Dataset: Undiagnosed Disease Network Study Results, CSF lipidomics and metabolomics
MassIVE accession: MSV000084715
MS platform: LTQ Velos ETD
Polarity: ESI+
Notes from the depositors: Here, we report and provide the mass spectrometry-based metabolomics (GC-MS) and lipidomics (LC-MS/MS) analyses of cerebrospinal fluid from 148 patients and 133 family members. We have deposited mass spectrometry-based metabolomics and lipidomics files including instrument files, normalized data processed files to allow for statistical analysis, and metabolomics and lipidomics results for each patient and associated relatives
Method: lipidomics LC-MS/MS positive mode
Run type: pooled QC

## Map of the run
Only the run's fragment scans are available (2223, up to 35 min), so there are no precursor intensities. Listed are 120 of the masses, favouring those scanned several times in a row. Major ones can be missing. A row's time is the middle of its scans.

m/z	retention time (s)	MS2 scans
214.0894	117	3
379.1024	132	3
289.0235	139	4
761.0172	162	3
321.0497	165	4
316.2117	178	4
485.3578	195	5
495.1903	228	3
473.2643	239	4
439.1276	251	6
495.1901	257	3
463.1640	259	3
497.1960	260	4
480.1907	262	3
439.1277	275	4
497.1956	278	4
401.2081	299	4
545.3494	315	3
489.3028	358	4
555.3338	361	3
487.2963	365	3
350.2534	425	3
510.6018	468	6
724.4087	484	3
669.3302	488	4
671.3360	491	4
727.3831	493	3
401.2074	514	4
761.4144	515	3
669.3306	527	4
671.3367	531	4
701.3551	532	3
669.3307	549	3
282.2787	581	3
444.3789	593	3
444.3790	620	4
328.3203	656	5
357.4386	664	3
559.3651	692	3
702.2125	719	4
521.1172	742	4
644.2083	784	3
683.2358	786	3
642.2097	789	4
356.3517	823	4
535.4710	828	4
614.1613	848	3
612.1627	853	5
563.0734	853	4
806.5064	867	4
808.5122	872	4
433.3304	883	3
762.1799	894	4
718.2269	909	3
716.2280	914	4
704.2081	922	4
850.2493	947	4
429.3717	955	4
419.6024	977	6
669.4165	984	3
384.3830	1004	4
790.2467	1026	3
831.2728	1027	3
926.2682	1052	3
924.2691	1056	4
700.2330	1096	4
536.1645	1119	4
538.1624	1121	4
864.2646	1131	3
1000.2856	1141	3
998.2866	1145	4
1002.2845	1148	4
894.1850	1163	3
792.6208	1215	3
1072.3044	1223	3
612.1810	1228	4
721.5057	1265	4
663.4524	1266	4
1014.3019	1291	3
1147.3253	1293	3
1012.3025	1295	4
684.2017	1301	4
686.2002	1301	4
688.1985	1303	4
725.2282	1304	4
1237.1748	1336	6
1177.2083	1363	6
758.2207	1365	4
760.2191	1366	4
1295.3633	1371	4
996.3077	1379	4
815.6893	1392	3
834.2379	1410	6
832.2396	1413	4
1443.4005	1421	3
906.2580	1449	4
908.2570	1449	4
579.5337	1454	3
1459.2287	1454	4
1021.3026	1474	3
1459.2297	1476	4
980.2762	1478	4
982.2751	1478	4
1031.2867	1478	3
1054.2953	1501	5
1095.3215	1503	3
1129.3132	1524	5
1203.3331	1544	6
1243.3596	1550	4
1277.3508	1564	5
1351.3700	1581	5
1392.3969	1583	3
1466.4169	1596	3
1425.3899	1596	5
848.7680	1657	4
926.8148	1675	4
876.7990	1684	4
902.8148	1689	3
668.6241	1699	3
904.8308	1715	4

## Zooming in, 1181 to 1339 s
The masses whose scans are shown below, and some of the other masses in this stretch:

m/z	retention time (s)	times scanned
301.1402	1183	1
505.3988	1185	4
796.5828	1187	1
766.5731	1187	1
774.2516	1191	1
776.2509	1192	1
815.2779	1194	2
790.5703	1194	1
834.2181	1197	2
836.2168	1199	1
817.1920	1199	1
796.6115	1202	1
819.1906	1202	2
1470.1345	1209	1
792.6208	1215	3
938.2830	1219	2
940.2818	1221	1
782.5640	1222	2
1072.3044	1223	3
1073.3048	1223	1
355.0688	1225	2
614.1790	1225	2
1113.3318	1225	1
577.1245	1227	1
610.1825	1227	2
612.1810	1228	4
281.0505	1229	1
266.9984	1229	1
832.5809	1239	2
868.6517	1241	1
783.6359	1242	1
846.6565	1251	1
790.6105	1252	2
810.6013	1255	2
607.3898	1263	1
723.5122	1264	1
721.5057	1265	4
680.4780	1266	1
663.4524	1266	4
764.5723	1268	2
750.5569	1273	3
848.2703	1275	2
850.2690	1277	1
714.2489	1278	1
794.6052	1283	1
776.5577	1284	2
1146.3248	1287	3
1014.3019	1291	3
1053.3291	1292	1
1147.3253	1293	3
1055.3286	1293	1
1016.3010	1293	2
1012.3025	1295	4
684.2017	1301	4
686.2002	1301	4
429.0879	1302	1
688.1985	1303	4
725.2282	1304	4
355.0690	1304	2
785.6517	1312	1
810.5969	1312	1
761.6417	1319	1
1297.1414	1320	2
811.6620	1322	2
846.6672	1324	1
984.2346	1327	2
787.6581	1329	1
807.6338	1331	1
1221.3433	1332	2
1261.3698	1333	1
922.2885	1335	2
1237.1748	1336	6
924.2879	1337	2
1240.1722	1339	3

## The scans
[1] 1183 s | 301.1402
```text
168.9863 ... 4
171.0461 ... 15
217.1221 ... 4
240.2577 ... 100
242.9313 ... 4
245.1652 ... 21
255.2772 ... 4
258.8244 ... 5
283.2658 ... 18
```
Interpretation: The ion is C16H22NaO4+. Another ion of the same compound would help confirm this.

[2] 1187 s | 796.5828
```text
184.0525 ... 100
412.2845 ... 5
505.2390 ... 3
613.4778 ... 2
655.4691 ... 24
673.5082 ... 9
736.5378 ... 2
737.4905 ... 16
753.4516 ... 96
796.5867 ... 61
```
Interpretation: Tentative composition C45H83NO8P+. This scan alone may not settle the call. Confidence 0.70.

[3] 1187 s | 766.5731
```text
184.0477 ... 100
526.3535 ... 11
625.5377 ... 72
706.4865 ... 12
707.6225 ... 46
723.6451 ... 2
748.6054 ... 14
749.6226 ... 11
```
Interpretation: Tentative composition C44H81NO7P+. This scan alone may not settle the call.

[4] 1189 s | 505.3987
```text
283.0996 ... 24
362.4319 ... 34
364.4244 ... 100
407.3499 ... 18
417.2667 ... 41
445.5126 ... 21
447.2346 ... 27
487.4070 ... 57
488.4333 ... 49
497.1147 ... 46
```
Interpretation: Tentative composition C30H53N2O4+. This scan alone may not settle the call. Some main peaks are unassigned, so the spectrum may be mixed.

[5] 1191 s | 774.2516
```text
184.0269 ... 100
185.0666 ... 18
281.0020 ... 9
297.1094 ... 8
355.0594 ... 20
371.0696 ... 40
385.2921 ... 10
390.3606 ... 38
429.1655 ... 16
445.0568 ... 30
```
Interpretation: Reads as siloxane background ion. This scan alone may not settle the call. Confidence 0.93.

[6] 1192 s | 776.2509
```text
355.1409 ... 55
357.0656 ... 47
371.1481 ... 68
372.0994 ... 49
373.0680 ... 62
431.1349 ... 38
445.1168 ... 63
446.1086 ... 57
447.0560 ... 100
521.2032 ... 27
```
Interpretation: Reads as siloxane background ion. This scan alone may not settle the call. Confidence 0.93.

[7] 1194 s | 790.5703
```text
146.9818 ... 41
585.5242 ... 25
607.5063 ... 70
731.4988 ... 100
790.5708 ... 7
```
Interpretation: Fragment formulas: 731.4988 C41H73NaO7P+, 585.5242 C39H69O3+, 146.9818 C2H5NaO4P+. Ion C44H82NNaO7P+, likely [M+Na]+ of C44H82NO7P; structure open. Confidence 0.77. Class: Glycerophospholipids.

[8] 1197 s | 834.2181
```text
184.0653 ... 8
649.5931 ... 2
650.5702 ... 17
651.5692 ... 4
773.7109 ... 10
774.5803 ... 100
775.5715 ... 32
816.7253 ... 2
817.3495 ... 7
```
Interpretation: Reads as siloxane background ion. This scan alone may not settle the call. Confidence 0.93.

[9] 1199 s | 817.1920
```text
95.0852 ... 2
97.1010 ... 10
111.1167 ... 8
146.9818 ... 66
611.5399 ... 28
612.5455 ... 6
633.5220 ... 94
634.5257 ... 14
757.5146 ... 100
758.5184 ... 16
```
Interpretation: Fragments with one fitting formula: 111.1167 C8H15+, 97.1010 C7H13+.

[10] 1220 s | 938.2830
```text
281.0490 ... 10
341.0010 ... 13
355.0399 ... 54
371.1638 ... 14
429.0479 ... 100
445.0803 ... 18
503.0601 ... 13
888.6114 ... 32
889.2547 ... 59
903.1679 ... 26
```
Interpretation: Reads as siloxane background ion. This scan alone may not settle the call. Confidence 0.93.

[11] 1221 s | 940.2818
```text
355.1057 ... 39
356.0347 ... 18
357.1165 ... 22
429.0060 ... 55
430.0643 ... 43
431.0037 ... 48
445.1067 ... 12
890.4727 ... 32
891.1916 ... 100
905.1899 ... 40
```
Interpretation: Reads as siloxane background ion. This scan alone may not settle the call. Confidence 0.93.

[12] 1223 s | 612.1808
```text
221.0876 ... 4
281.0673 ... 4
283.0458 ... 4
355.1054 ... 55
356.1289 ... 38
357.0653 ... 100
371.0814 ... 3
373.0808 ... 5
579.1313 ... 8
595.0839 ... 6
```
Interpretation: Reads as siloxane background ion. This scan alone may not settle the call. Confidence 0.93.

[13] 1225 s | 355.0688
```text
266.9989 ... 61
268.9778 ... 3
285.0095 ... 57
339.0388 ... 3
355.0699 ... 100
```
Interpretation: Reads as siloxane background ion. Confidence 0.95.

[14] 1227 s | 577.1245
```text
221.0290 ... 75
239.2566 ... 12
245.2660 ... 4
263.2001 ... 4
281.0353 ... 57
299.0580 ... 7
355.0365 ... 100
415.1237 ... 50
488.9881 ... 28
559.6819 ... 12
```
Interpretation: Reads as siloxane background ion. This scan alone may not settle the call. Confidence 0.93.

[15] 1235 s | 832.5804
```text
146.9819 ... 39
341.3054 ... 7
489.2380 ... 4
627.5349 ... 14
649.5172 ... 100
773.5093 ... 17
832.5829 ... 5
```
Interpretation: Peaks explained: 773.5093 C43H75NaO8P+, 627.5349 C41H71O4+, 146.9819 C2H5NaO4P+. Tentatively the lipid PC 38:4 (C46H84NO8P, [M+Na]+). Confidence 0.50.

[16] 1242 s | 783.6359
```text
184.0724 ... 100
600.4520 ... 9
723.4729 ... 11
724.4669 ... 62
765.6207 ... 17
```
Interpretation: Lipid: SM 40:3;O2 (C45H87N2O6P, [M+H]+).

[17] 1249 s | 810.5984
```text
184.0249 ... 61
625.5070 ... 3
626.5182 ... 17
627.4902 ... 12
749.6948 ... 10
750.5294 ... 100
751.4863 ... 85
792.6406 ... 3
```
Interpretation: The ion is C46H85NO8P+. This scan alone may not settle the call. Some main peaks are unassigned, so the spectrum may be mixed.

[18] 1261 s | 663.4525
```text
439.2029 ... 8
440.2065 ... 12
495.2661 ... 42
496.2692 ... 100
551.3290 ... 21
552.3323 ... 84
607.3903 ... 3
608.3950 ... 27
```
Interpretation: [M+H]+ of C42H63O4P; best candidate, uncertain: Tris(2,4-di-tert-butylphenyl)phosphate, CC(C)(C)c1ccc(OP(=O)(Oc2ccc(C(C)(C)C)cc2C(C)(C)C)Oc2ccc(C(C)(C)C)cc2C(C)(C)C)c(C(C)(C)C)c1.

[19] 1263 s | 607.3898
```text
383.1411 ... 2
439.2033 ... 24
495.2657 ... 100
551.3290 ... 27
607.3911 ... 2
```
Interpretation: Ion C38H56O4P+, likely [M+H]+ of C38H55O4P; structure open. Confidence 0.88. Class: Organic phosphoric acids and derivatives.
Possible structures for C38H55O4P [M+H]+ (probability): 0.16 CC(C)(C)c1ccc(OP(=O)(Oc2ccc(C(C)(C)C)cc2C(C)(C)C)Oc2ccc(C(C)(C)C)cc2C(C)(C)C)cc1 (in silico); 0.04 (2-tert-butylphenyl) bis(2,4-ditert-butylphenyl) phosphate, CC(C)(C)c1ccc(OP(=O)(Oc2ccccc2C(C)(C)C)Oc2ccc(C(C)(C)C)cc2C(C)(C)C)c(C(C)(C)C)c1; 0.80 not listed

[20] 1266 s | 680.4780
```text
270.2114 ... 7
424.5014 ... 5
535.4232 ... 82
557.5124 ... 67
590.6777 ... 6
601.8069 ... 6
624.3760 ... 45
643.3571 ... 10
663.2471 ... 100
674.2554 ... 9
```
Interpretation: Tentative composition C42H67NO4P+. Another ion of the same compound would help confirm this.

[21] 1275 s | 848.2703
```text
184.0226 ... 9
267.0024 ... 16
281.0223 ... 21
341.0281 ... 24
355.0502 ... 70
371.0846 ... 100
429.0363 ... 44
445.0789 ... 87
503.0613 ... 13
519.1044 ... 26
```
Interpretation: Reads as siloxane background ion. This scan alone may not settle the call. Confidence 0.93.

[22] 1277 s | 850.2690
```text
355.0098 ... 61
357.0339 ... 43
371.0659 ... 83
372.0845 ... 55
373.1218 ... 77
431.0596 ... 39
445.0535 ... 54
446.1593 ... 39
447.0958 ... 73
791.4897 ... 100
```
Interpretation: Reads as siloxane background ion. This scan alone may not settle the call. Confidence 0.93.

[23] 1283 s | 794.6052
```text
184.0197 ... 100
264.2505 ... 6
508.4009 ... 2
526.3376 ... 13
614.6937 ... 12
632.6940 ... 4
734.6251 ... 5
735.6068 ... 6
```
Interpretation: Tentative composition C46H85NO7P+. This scan alone may not settle the call. Some main peaks are unassigned, so the spectrum may be mixed.

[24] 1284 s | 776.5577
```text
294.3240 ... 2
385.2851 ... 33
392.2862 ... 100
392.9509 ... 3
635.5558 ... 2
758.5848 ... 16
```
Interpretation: Tentative composition C45H79NO7P+.

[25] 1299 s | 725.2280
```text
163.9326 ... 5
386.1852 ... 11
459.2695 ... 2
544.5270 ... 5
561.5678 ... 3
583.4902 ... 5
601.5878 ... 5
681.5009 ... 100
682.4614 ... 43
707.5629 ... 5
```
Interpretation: Tentative composition C33H41O18+. This scan alone may not settle the call. Some main peaks are unassigned, so the spectrum may be mixed.

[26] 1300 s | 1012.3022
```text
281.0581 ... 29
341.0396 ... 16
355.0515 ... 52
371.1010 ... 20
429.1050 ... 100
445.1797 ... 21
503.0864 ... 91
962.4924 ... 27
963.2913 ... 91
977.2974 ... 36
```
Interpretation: Reads as siloxane background ion. This scan alone may not settle the call. Confidence 0.93.

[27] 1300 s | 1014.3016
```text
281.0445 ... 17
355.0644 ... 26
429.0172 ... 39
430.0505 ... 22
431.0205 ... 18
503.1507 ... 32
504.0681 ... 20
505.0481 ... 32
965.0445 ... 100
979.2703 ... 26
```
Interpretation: Reads as siloxane background ion. This scan alone may not settle the call. Confidence 0.93.

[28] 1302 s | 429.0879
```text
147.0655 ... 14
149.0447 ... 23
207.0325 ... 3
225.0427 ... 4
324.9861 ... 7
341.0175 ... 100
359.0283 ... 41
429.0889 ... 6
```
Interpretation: Reads as siloxane background ion. Confidence 0.95.

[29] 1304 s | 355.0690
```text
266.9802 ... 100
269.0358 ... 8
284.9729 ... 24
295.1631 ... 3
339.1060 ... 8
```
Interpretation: Reads as inorganic or metal-containing ion. Confidence 0.80.

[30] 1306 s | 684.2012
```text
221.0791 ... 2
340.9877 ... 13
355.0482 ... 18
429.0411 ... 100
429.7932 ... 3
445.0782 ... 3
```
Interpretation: Reads as siloxane background ion. This scan alone may not settle the call. Confidence 0.93.

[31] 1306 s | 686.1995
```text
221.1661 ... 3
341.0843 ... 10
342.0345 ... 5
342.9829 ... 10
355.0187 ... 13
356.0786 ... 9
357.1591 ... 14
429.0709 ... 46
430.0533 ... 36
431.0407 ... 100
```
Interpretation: Reads as siloxane background ion. This scan alone may not settle the call. Confidence 0.93.

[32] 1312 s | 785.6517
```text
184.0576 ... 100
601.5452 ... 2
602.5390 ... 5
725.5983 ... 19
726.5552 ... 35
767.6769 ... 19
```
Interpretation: The ion is C45H90N2O6P+. Some main peaks are unassigned, so the spectrum may be mixed.

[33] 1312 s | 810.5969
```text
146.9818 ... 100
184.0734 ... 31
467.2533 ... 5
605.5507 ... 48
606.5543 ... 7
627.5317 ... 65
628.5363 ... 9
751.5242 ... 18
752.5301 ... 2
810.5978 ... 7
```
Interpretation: The ion is C44H86NNaO8P+. This scan alone may not settle the call. Confidence 0.92.

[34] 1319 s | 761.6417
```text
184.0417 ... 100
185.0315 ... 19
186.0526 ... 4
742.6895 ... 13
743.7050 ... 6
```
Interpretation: Tentative composition C43H88N2O6P+. The selected precursor is its M+2 isotope peak.

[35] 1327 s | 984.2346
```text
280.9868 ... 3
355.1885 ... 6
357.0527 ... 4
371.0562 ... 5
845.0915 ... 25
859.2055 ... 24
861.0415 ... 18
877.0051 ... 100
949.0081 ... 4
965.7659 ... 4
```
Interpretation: Reads as siloxane background ion. This scan alone may not settle the call. Confidence 0.93.

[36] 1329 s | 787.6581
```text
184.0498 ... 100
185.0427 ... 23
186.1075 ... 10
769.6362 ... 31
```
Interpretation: Tentative composition C45H90N2O6P+. The selected precursor is its M+2 isotope peak. Confidence 0.60.

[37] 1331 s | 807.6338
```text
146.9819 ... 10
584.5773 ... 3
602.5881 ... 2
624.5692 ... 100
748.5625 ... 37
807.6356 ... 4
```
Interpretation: Tentatively the lipid SM 40:2;O2 (C45H89N2O6P, [M+Na]+). Confidence 0.51.

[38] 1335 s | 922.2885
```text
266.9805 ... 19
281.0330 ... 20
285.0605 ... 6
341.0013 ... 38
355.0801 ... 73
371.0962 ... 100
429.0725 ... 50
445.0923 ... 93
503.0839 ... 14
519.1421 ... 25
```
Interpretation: Reads as siloxane background ion. This scan alone may not settle the call. Confidence 0.93.

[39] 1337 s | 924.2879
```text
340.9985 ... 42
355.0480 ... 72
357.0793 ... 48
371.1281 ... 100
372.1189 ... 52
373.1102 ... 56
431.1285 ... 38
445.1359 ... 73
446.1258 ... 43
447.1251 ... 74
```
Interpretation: Reads as siloxane background ion. This scan alone may not settle the call. Confidence 0.93.

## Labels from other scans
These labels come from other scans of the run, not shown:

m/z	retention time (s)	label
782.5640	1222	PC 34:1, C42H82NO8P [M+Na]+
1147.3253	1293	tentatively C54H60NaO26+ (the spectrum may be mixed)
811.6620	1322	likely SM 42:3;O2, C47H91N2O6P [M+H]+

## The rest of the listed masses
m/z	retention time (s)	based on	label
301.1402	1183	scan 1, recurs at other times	probably C16H22NaO4+ (perhaps background, or a peak's tail)
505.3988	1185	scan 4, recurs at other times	tentatively C30H53N2O4+ (the spectrum may be mixed) (perhaps background, or a peak's tail)
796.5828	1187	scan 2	tentatively C45H83NO8P+
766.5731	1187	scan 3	tentatively C44H81NO7P+
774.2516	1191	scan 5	probably a siloxane background ion
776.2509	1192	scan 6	probably a siloxane background ion
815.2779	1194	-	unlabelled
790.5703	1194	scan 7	probably C44H82NO7P [M+Na]+
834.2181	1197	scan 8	probably a siloxane background ion
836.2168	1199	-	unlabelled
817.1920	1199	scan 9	unlabelled
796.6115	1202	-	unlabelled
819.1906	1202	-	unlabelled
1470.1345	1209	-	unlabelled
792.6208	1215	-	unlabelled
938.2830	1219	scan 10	probably a siloxane background ion
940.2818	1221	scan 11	probably a siloxane background ion
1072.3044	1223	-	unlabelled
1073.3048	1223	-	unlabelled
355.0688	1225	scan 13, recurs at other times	probably a siloxane background ion (perhaps background, or a peak's tail)
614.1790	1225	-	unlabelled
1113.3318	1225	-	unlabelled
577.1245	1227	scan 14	probably a siloxane background ion
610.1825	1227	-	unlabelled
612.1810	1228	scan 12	probably a siloxane background ion
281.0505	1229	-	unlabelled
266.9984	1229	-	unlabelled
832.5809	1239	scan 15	tentatively PC 38:4, C46H84NO8P [M+Na]+
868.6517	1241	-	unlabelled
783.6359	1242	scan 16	SM 40:3;O2, C45H87N2O6P [M+H]+
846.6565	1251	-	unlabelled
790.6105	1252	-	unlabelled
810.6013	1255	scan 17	probably C46H85NO8P+ (the spectrum may be mixed)
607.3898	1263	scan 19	probably C38H55O4P [M+H]+
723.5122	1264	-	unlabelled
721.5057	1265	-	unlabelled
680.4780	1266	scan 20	tentatively C42H67NO4P+
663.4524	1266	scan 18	tentatively Tris(2,4-di-tert-butylphenyl)phosphate, C42H63O4P [M+H]+, usually a lab contaminant
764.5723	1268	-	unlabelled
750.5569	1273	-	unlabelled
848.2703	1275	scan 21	probably a siloxane background ion
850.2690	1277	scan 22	probably a siloxane background ion
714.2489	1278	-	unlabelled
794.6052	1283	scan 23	tentatively C46H85NO7P+ (the spectrum may be mixed)
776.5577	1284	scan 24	tentatively C45H79NO7P+
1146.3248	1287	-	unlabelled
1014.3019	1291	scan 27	probably a siloxane background ion
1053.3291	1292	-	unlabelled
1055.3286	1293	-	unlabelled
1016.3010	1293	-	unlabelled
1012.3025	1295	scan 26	probably a siloxane background ion
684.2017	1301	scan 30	probably a siloxane background ion
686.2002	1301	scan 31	probably a siloxane background ion
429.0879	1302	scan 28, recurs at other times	probably a siloxane background ion (perhaps background, or a peak's tail)
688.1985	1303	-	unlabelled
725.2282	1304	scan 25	tentatively C33H41O18+ (the spectrum may be mixed)
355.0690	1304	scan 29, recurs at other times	probably an inorganic or metal-containing ion (perhaps background, or a peak's tail)
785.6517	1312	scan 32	probably C45H90N2O6P+ (the spectrum may be mixed)
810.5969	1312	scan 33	probably C44H86NNaO8P+
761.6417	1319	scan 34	perhaps an isotope peak of C43H88N2O6P+
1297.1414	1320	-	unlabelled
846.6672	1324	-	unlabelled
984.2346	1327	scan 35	probably a siloxane background ion
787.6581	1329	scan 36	perhaps an isotope peak of C45H90N2O6P+
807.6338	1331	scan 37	tentatively SM 40:2;O2, C45H89N2O6P [M+Na]+
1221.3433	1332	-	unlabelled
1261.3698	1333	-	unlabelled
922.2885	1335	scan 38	probably a siloxane background ion
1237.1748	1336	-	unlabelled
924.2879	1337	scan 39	probably a siloxane background ion
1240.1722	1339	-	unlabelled